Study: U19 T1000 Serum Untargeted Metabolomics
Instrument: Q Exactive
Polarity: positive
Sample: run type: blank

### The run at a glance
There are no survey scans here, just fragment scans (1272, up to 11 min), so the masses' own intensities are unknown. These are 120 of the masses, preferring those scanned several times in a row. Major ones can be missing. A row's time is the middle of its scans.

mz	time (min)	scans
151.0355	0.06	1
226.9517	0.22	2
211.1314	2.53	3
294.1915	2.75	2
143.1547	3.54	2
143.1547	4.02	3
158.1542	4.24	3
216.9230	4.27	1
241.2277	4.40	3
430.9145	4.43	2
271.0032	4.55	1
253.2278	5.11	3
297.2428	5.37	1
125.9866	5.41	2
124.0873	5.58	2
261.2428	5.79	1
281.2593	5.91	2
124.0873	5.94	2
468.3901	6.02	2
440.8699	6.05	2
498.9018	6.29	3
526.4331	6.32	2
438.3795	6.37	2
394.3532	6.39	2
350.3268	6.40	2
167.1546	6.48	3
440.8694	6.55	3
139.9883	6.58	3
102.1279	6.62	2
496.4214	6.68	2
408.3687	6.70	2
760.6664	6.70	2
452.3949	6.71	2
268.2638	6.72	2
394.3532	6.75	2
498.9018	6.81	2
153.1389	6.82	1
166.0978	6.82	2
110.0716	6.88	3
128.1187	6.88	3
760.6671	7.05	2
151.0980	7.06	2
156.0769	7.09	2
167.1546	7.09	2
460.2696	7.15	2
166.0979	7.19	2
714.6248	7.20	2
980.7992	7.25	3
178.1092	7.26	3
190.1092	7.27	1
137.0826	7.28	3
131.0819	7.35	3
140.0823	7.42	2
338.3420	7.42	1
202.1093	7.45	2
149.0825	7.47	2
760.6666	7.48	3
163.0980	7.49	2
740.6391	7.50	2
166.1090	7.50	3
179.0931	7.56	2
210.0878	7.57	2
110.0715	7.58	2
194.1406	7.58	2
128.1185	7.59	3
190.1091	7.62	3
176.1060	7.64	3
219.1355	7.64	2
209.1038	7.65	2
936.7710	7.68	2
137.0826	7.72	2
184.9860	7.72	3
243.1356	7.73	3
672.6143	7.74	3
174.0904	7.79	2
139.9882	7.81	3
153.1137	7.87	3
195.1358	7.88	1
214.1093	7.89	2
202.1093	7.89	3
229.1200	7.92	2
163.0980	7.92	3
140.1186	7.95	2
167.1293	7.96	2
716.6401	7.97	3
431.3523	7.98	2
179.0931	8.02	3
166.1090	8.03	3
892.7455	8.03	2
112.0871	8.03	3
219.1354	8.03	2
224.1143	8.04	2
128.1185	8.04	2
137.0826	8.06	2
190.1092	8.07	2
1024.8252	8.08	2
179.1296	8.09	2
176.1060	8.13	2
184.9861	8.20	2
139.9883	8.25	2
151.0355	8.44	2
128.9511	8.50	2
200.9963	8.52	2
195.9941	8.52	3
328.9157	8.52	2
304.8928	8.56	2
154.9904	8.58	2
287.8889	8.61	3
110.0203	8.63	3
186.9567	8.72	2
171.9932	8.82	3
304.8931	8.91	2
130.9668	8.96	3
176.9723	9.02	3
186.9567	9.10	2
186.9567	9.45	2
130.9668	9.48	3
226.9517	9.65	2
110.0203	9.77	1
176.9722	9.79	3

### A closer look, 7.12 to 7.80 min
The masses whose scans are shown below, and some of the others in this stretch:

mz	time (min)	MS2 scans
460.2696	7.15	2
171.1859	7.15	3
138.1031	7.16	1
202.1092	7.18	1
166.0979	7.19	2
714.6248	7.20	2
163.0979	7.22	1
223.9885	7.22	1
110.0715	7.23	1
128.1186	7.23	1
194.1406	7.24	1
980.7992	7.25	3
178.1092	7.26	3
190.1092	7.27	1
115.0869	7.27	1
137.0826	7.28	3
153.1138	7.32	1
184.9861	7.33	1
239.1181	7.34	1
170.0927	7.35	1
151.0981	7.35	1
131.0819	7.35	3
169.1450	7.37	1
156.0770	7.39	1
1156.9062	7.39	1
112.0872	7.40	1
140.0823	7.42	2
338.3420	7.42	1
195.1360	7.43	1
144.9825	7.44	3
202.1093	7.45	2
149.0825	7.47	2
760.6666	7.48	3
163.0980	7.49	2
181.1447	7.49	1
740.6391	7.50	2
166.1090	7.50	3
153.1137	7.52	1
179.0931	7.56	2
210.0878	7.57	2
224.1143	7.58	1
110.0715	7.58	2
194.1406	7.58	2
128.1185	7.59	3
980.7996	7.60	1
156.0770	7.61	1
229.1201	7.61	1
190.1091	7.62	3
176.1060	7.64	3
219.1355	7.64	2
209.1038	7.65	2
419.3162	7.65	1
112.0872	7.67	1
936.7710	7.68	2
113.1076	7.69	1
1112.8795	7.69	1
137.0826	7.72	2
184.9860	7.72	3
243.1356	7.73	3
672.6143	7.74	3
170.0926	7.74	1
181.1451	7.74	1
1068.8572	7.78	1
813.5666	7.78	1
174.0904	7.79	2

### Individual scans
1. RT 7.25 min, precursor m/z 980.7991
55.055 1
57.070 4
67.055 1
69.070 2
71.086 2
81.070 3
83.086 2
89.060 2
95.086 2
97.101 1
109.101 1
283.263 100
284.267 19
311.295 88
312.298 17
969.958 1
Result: [M+NH4]+ of C54H106O13; a weak lead is CCCCCCCCCCCCCCCCCC(=O)OCCOCCOCCOCCOCCOCCOCCOCCOCCOCCOC(=O)CCCCCCCCCCCCCCC or something close to it. Confidence 0.60. Likely class: Glycerolipids.
Peak formulas, by exact mass:
311.295 C20H39O2+
283.263 C18H35O2+

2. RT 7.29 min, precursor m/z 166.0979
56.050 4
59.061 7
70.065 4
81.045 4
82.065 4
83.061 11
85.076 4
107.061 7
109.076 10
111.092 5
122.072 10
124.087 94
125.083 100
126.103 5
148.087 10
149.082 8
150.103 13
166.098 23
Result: Likely formula C8H11N3O ([M+H]+, ion C8H12N3O+). This scan alone may not settle the call. Confidence 0.83.
Peak formulas, by exact mass:
166.098 precursor
148.087 C8H10N3+
124.087 C6H10N3+
122.072 C6H8N3+
111.092 C6H11N2+
109.076 C6H9N2+
107.061 C6H7N2+
83.061 C4H7N2+
82.065 C5H8N+
70.065 C4H8N+
59.061 C2H7N2+
56.050 C3H6N+
Structure candidates for C8H11N3O [M+H]+, most likely first:
N-(2,5-dimethylpyrimidin-4-yl)acetamide, CC(=O)Nc1nc(C)ncc1C (in silico) 0.08
CC(=O)Nc1cnc(C)nc1C (in silico) 0.04
CC(=O)Nc1nc(C)cnc1C (in silico) 0.03
none of these 0.85

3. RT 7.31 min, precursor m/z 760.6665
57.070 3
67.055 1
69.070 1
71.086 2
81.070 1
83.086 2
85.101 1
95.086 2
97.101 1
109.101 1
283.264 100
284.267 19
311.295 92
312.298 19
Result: [M+NH4]+ of C44H86O8; probably CCCCCCCCCCCCCCCCCC(=O)OCCOCCOCCOCCOCCOC(=O)CCCCCCCCCCCCCCC or a near isomer. Confidence 0.78. Likely class: Glycerolipids.
Peak formulas, by exact mass:
311.295 C20H39O2+
283.264 C18H35O2+

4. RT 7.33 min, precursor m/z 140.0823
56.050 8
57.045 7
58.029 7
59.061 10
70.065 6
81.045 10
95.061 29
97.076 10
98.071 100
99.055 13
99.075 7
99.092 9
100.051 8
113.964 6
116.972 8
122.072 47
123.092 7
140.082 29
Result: Likely formula C6H9N3O ([M+H]+, ion C6H10N3O+). Confidence 0.84.
Peak formulas, by exact mass:
140.082 precursor
122.072 C6H8N3+
100.051 C3H6N3O+
99.055 C4H7N2O+
98.071 C4H8N3+
97.076 C5H9N2+
95.061 C5H7N2+
81.045 C4H5N2+
70.065 C4H8N+
59.061 C2H7N2+
58.029 C2H4NO+
57.045 C2H5N2+
56.050 C3H6N+

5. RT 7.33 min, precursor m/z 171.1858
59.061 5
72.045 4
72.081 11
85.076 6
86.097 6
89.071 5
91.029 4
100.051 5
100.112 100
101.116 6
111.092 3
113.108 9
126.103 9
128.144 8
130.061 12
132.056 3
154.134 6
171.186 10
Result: Likely formula C10H22N2 ([M+H]+, ion C10H23N2+). Confidence 0.78.
Peak formulas, by exact mass:
171.186 precursor
128.144 C8H18N+
113.108 C6H13N2+
100.112 C6H14N+
86.097 C5H12N+
85.076 C4H9N2+
72.081 C4H10N+
59.061 C2H7N2+

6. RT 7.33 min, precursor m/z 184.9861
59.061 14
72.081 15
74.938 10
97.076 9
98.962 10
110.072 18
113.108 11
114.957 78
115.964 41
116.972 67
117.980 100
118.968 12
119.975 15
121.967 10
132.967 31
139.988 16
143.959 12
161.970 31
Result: Unknown.

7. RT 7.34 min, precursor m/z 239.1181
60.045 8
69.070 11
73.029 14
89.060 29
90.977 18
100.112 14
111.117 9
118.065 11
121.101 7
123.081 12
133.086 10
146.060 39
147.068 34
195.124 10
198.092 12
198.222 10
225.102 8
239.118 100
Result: Ion formula probably C15H15N2O+. This scan alone may not settle the call.

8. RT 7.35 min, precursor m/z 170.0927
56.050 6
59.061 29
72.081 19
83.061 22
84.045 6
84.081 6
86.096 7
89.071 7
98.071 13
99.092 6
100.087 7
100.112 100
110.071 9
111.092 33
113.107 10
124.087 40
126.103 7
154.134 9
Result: Likely formula C7H11N3O2 ([M+H]+, ion C7H12N3O2+). Confidence 0.78.
Peak formulas, by exact mass:
126.103 C6H12N3+
124.087 C6H10N3+
111.092 C6H11N2+
110.071 C5H8N3+
100.087 C4H10N3+
99.092 C5H11N2+
98.071 C4H8N3+
89.071 C3H9N2O+
86.096 C5H12N+
84.081 C5H10N+
84.045 C4H6NO+
83.061 C4H7N2+
72.081 C4H10N+
59.061 C2H7N2+
56.050 C3H6N+
Structure candidates, most likely first:
1-Methyl-L-histidine, Cn1cnc(CC(N)C(=O)O)c1 as [M+H]+ 0.06
3-methylhistidine, C[n+]1c[nH]cc1CC(N)C(=O)O as [M+H]+ 0.06
2-(1H-imidazol-5-ylmethylamino)propanoic acid, CC(NCc1cnc[nH]1)C(=O)O as [M+H]+ 0.04
none of these 0.84

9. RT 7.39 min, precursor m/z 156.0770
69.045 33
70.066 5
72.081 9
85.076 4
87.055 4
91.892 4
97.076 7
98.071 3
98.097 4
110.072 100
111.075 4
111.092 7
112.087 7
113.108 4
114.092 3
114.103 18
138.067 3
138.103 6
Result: Tentatively histidine, NC(Cc1c[nH]cn1)C(=O)O (C6H9N3O2, [M+H]+). Confidence 0.63.
Peak formulas, by exact mass:
112.087 C5H10N3+
110.072 C5H8N3+
97.076 C5H9N2+
72.081 C4H10N+
70.066 C4H8N+
69.045 C3H5N2+
Structure candidates for C6H9N3O2 [M+H]+, most likely first:
histidine, NC(Cc1c[nH]cn1)C(=O)O 0.63
none of these 0.37

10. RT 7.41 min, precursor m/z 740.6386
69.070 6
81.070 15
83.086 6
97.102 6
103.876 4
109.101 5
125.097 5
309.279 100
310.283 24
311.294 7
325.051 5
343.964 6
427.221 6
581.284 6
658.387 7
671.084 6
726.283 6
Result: By mass alone: 109.101 C8H13+, 97.102 C7H13+, 83.086 C6H11+, 81.070 C6H9+, 69.070 C5H9+. Candidate ion formulas, none certain: C44H86NO7+ 0.13.

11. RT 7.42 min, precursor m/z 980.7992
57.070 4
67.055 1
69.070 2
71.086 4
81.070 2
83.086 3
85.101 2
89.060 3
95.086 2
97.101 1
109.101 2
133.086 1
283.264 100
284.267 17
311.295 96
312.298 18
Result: [M+NH4]+ of C54H106O13; a weak lead is CCCCCCCCCCCCCCCCCC(=O)OCCOCCOCCOCCOCCOCCOCCOCCOCCOCCOC(=O)CCCCCCCCCCCCCCC or something close to it. Confidence 0.60.
Peak formulas, by exact mass:
311.295 C20H39O2+
283.264 C18H35O2+

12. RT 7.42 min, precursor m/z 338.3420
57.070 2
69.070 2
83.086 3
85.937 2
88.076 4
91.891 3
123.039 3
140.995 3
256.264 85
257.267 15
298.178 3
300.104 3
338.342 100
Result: [M+H]+ of C22H43NO; probably N-cyclohexylhexadecanamide, CCCCCCCCCCCCCCCC(=O)NC1CCCCC1 or a near isomer. Confidence 0.74.
Peak formulas, by exact mass:
338.342 precursor
256.264 C16H34NO+
88.076 C4H10NO+

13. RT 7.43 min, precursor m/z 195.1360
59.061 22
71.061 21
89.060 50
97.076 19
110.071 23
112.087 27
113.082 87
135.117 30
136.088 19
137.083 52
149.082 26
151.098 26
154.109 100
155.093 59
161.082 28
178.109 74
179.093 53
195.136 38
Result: Ion formula probably C8H15N6+. Confidence 0.55.
Peak formulas, by exact mass:
195.136 precursor
178.109 C8H12N5+
154.109 C6H12N5+
151.098 C7H11N4+
149.082 C7H9N4+
137.083 C6H9N4+
136.088 C7H10N3+
113.082 C4H9N4+
112.087 C5H10N3+
110.071 C5H8N3+
97.076 C5H9N2+
71.061 C3H7N2+
59.061 C2H7N2+

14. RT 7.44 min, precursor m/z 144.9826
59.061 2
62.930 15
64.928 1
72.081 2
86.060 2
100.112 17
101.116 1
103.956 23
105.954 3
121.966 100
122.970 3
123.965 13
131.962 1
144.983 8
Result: Reads as inorganic or metal-containing ion. Confidence 0.80.

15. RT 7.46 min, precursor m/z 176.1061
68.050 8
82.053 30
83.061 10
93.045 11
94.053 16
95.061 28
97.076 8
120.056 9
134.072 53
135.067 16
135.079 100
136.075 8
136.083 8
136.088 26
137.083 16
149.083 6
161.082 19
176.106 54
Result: By mass alone: 161.082 C8H9N4+, 149.083 C7H9N4+, 137.083 C6H9N4+, 136.088 C7H10N3+, 135.067 C6H7N4+, 134.072 C7H8N3+, 120.056 C6H6N3+, 68.050 C4H6N+.

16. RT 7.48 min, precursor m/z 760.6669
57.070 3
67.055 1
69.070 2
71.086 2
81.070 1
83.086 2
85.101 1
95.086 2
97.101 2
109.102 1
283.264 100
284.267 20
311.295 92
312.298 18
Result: [M+NH4]+ of C44H86O8; probably CCCCCCCCCCCCCCCCCC(=O)OCCOCCOCCOCCOCCOC(=O)CCCCCCCCCCCCCCC or a near isomer. Confidence 0.78. Likely class: Glycerolipids.
Peak formulas, by exact mass:
311.295 C20H39O2+
283.264 C18H35O2+

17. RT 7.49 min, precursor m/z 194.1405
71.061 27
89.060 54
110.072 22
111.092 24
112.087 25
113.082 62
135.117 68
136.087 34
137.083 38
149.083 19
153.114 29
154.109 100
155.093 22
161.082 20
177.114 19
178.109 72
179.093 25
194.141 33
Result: Ion formula probably C9H16N5+. Confidence 0.57.
Peak formulas, by exact mass:
194.141 precursor
178.109 C8H12N5+
154.109 C6H12N5+
153.114 C7H13N4+
149.083 C7H9N4+
137.083 C6H9N4+
136.087 C7H10N3+
113.082 C4H9N4+
112.087 C5H10N3+
111.092 C6H11N2+
110.072 C5H8N3+
71.061 C3H7N2+

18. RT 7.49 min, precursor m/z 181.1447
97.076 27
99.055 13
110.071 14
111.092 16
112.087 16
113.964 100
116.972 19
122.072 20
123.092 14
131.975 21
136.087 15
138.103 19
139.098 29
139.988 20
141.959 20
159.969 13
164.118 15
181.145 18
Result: Ion formula probably C9H17N4+. This ion alone may not settle the call. Confidence 0.86.
Peak formulas, by exact mass:
181.145 precursor
164.118 C9H14N3+
139.098 C6H11N4+
138.103 C7H12N3+
136.087 C7H10N3+
123.092 C7H11N2+
122.072 C6H8N3+
112.087 C5H10N3+
111.092 C6H11N2+
110.071 C5H8N3+
97.076 C5H9N2+

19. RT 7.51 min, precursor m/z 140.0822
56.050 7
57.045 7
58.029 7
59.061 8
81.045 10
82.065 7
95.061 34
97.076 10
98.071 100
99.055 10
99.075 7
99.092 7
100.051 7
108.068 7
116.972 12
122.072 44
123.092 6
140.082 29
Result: Likely formula C6H9N3O ([M+H]+, ion C6H10N3O+). Confidence 0.84.
Peak formulas, by exact mass:
140.082 precursor
122.072 C6H8N3+
100.051 C3H6N3O+
99.055 C4H7N2O+
98.071 C4H8N3+
97.076 C5H9N2+
95.061 C5H7N2+
82.065 C5H8N+
81.045 C4H5N2+
59.061 C2H7N2+
58.029 C2H4NO+
57.045 C2H5N2+
56.050 C3H6N+

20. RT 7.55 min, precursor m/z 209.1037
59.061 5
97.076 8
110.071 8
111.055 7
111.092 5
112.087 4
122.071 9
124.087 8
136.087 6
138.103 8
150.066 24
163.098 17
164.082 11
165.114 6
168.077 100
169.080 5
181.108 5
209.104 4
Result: Ion formula probably C9H13N4O2+. Confidence 0.88.
Peak formulas, by exact mass:
209.104 precursor
181.108 C8H13N4O+
168.077 C7H10N3O2+
165.114 C8H13N4+
164.082 C8H10N3O+
163.098 C8H11N4+
150.066 C7H8N3O+
138.103 C7H12N3+
136.087 C7H10N3+
124.087 C6H10N3+
122.071 C6H8N3+
112.087 C5H10N3+
111.092 C6H11N2+
111.055 C5H7N2O+
110.071 C5H8N3+
97.076 C5H9N2+
59.061 C2H7N2+

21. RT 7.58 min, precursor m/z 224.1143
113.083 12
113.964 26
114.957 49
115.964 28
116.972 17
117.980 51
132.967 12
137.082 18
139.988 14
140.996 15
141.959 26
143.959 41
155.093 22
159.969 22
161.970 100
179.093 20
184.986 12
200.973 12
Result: Precursor loses CH3NO to 179.093. By mass alone: 155.093 C6H11N4O+, 137.082 C6H9N4+, 113.083 C4H9N4+.

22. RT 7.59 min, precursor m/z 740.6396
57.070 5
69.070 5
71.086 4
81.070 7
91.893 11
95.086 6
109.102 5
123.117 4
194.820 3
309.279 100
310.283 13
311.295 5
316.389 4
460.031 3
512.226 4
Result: Candidate ion formulas, none certain: C44H86NO7+ 0.50. If right, neutral C44H85NO7, [M+H]+. Under C44H86NO7+: assigned ions: 311.295 C20H39O2+, 309.279 C20H37O2+, 109.102 C8H13+, 95.086 C7H11+, 81.070 C6H9+, 71.086 C5H11+, 69.070 C5H9+, 57.070 C4H9+.

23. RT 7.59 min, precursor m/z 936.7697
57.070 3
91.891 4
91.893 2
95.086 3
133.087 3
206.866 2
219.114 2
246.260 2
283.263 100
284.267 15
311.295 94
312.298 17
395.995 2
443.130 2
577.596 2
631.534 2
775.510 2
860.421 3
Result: [M+NH4]+ of C52H102O12; probably CCCCCCCCCCCCCCCCCC(=O)OCCOCCOCCOCCOCCOCCOCCOCCOCCOC(=O)CCCCCCCCCCCCCCC or a near isomer. Confidence 0.74.
Peak formulas, by exact mass:
311.295 C20H39O2+
283.263 C18H35O2+

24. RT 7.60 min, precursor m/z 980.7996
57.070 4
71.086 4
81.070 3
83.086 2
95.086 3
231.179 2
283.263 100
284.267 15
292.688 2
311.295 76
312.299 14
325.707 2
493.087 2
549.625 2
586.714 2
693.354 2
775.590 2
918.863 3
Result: [M+NH4]+ of C54H106O13; a weak lead is CCCCCCCCCCCCCCCCCC(=O)OCCOCCOCCOCCOCCOCCOCCOCCOCCOCCOC(=O)CCCCCCCCCCCCCCC or something close to it. Confidence 0.58. Likely class: Glycerolipids.
Peak formulas, by exact mass:
311.295 C20H39O2+
283.263 C18H35O2+
57.070 C4H9+

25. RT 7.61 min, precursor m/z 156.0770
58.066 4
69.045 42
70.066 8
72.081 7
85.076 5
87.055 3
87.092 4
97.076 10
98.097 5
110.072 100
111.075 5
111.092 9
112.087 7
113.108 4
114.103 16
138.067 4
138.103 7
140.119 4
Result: Tentatively histidine, NC(Cc1c[nH]cn1)C(=O)O (C6H9N3O2, [M+H]+). Confidence 0.63.
Peak formulas, by exact mass:
112.087 C5H10N3+
110.072 C5H8N3+
97.076 C5H9N2+
85.076 C4H9N2+
72.081 C4H10N+
70.066 C4H8N+
69.045 C3H5N2+
Structure candidates for C6H9N3O2 [M+H]+, most likely first:
histidine, NC(Cc1c[nH]cn1)C(=O)O 0.63
none of these 0.37

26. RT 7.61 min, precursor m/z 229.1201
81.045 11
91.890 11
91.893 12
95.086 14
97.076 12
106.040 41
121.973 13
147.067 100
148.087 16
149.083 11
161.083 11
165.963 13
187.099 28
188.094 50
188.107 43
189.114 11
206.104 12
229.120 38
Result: Ion formula probably C11H13N6+. This scan alone may not settle the call. Confidence 0.81.
Peak formulas, by exact mass:
229.120 precursor
189.114 C10H13N4+
188.107 C10H12N4+•
188.094 C9H10N5+
187.099 C10H11N4+
161.083 C8H9N4+
149.083 C7H9N4+
148.087 C8H10N3+
147.067 C7H7N4+
106.040 C5H4N3+
97.076 C5H9N2+
95.086 C7H11+
81.045 C4H5N2+

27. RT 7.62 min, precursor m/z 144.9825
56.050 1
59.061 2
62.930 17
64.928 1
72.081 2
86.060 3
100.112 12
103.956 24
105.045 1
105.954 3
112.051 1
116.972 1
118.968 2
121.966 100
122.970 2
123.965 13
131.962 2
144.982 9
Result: Reads as inorganic or metal-containing ion. Confidence 0.80.

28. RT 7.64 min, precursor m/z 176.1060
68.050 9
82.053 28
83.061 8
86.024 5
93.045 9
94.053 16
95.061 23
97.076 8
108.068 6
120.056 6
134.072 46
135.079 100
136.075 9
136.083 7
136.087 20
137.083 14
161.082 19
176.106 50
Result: By mass alone: 161.082 C8H9N4+, 137.083 C6H9N4+, 136.087 C7H10N3+, 134.072 C7H8N3+, 120.056 C6H6N3+, 68.050 C4H6N+.

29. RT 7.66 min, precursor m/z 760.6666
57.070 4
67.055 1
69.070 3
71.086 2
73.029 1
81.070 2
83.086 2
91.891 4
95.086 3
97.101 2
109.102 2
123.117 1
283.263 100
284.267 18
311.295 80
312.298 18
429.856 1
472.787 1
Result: [M+NH4]+ of C44H86O8; probably CCCCCCCCCCCCCCCCCC(=O)OCCOCCOCCOCCOCCOC(=O)CCCCCCCCCCCCCCC or a near isomer. Confidence 0.77.
Peak formulas, by exact mass:
311.295 C20H39O2+
283.263 C18H35O2+
57.070 C4H9+

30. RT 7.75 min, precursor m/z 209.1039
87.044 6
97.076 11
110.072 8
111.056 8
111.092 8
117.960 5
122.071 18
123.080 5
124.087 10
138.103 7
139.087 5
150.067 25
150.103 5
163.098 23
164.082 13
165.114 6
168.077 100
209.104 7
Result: Ion formula probably C9H13N4O2+. Confidence 0.88.
Peak formulas, by exact mass:
209.104 precursor
168.077 C7H10N3O2+
165.114 C8H13N4+
164.082 C8H10N3O+
163.098 C8H11N4+
150.103 C8H12N3+
150.067 C7H8N3O+
139.087 C7H11N2O+
138.103 C7H12N3+
124.087 C6H10N3+
122.071 C6H8N3+
111.092 C6H11N2+
111.056 C5H7N2O+
110.072 C5H8N3+
97.076 C5H9N2+
87.044 C4H7O2+

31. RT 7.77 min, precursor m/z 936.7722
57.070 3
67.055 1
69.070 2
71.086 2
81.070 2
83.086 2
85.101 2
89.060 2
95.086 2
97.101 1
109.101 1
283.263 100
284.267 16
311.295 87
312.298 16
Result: [M+NH4]+ of C52H102O12; probably CCCCCCCCCCCCCCCCCC(=O)OCCOCCOCCOCCOCCOCCOCCOCCOCCOC(=O)CCCCCCCCCCCCCCC or a near isomer. Confidence 0.75.
Peak formulas, by exact mass:
311.295 C20H39O2+
283.263 C18H35O2+

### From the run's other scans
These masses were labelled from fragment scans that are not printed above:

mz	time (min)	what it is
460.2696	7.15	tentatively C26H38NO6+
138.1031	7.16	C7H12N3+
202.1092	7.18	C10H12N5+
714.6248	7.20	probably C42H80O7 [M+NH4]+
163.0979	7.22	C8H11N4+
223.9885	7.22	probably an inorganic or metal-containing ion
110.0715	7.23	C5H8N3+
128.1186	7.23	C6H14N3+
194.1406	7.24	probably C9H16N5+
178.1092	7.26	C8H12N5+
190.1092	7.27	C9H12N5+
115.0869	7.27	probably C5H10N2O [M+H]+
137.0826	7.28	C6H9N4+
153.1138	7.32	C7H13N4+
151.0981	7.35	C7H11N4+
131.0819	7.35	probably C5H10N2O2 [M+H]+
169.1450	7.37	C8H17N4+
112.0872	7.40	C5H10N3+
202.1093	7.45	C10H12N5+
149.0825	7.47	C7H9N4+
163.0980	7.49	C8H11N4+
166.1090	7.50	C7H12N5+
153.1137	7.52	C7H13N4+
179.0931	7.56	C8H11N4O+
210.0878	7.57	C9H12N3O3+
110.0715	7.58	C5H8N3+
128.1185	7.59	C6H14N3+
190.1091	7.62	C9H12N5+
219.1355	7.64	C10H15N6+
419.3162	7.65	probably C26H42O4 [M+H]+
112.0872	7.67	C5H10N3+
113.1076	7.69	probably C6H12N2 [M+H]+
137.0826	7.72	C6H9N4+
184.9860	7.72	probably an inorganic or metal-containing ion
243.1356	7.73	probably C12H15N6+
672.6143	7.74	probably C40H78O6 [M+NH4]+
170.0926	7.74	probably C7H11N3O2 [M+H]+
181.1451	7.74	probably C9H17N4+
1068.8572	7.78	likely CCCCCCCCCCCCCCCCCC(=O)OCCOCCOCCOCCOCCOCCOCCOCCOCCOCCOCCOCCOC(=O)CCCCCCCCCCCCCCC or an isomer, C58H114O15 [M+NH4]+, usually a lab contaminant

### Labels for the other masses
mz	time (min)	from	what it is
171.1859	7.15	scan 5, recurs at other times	probably C10H22N2 [M+H]+ (perhaps background, or a peak's tail)
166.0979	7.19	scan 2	probably C8H11N3O [M+H]+
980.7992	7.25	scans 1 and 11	tentatively CCCCCCCCCCCCCCCCCC(=O)OCCOCCOCCOCCOCCOCCOCCOCCOCCOCCOC(=O)CCCCCCCCCCCCCCC or an isomer, C54H106O13 [M+NH4]+, usually a lab contaminant
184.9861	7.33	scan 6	unassigned
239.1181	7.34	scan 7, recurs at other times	tentatively C15H15N2O+ (perhaps background, or a peak's tail)
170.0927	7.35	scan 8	probably C7H11N3O2 [M+H]+
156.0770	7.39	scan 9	tentatively histidine, C6H9N3O2 [M+H]+
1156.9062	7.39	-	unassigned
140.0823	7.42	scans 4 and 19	probably C6H9N3O [M+H]+
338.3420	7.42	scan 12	likely N-cyclohexylhexadecanamide or an isomer, C22H43NO [M+H]+, usually a lab contaminant
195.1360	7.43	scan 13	tentatively C8H15N6+
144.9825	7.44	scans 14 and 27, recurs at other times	probably an inorganic or metal-containing ion (perhaps background, or a peak's tail)
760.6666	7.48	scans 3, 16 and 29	likely CCCCCCCCCCCCCCCCCC(=O)OCCOCCOCCOCCOCCOC(=O)CCCCCCCCCCCCCCC or an isomer, C44H86O8 [M+NH4]+, usually a lab contaminant
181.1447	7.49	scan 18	tentatively C9H17N4+
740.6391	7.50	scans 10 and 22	unassigned
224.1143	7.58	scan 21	unassigned
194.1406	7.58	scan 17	tentatively C9H16N5+
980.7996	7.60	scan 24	tentatively CCCCCCCCCCCCCCCCCC(=O)OCCOCCOCCOCCOCCOCCOCCOCCOCCOCCOC(=O)CCCCCCCCCCCCCCC or an isomer, C54H106O13 [M+NH4]+, usually a lab contaminant
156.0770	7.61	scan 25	tentatively histidine, C6H9N3O2 [M+H]+
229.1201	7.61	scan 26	tentatively C11H13N6+
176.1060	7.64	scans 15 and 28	unassigned
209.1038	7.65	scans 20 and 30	tentatively C9H13N4O2+
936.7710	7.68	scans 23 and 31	likely CCCCCCCCCCCCCCCCCC(=O)OCCOCCOCCOCCOCCOCCOCCOCCOCCOC(=O)CCCCCCCCCCCCCCC or an isomer, C52H102O12 [M+NH4]+, usually a lab contaminant
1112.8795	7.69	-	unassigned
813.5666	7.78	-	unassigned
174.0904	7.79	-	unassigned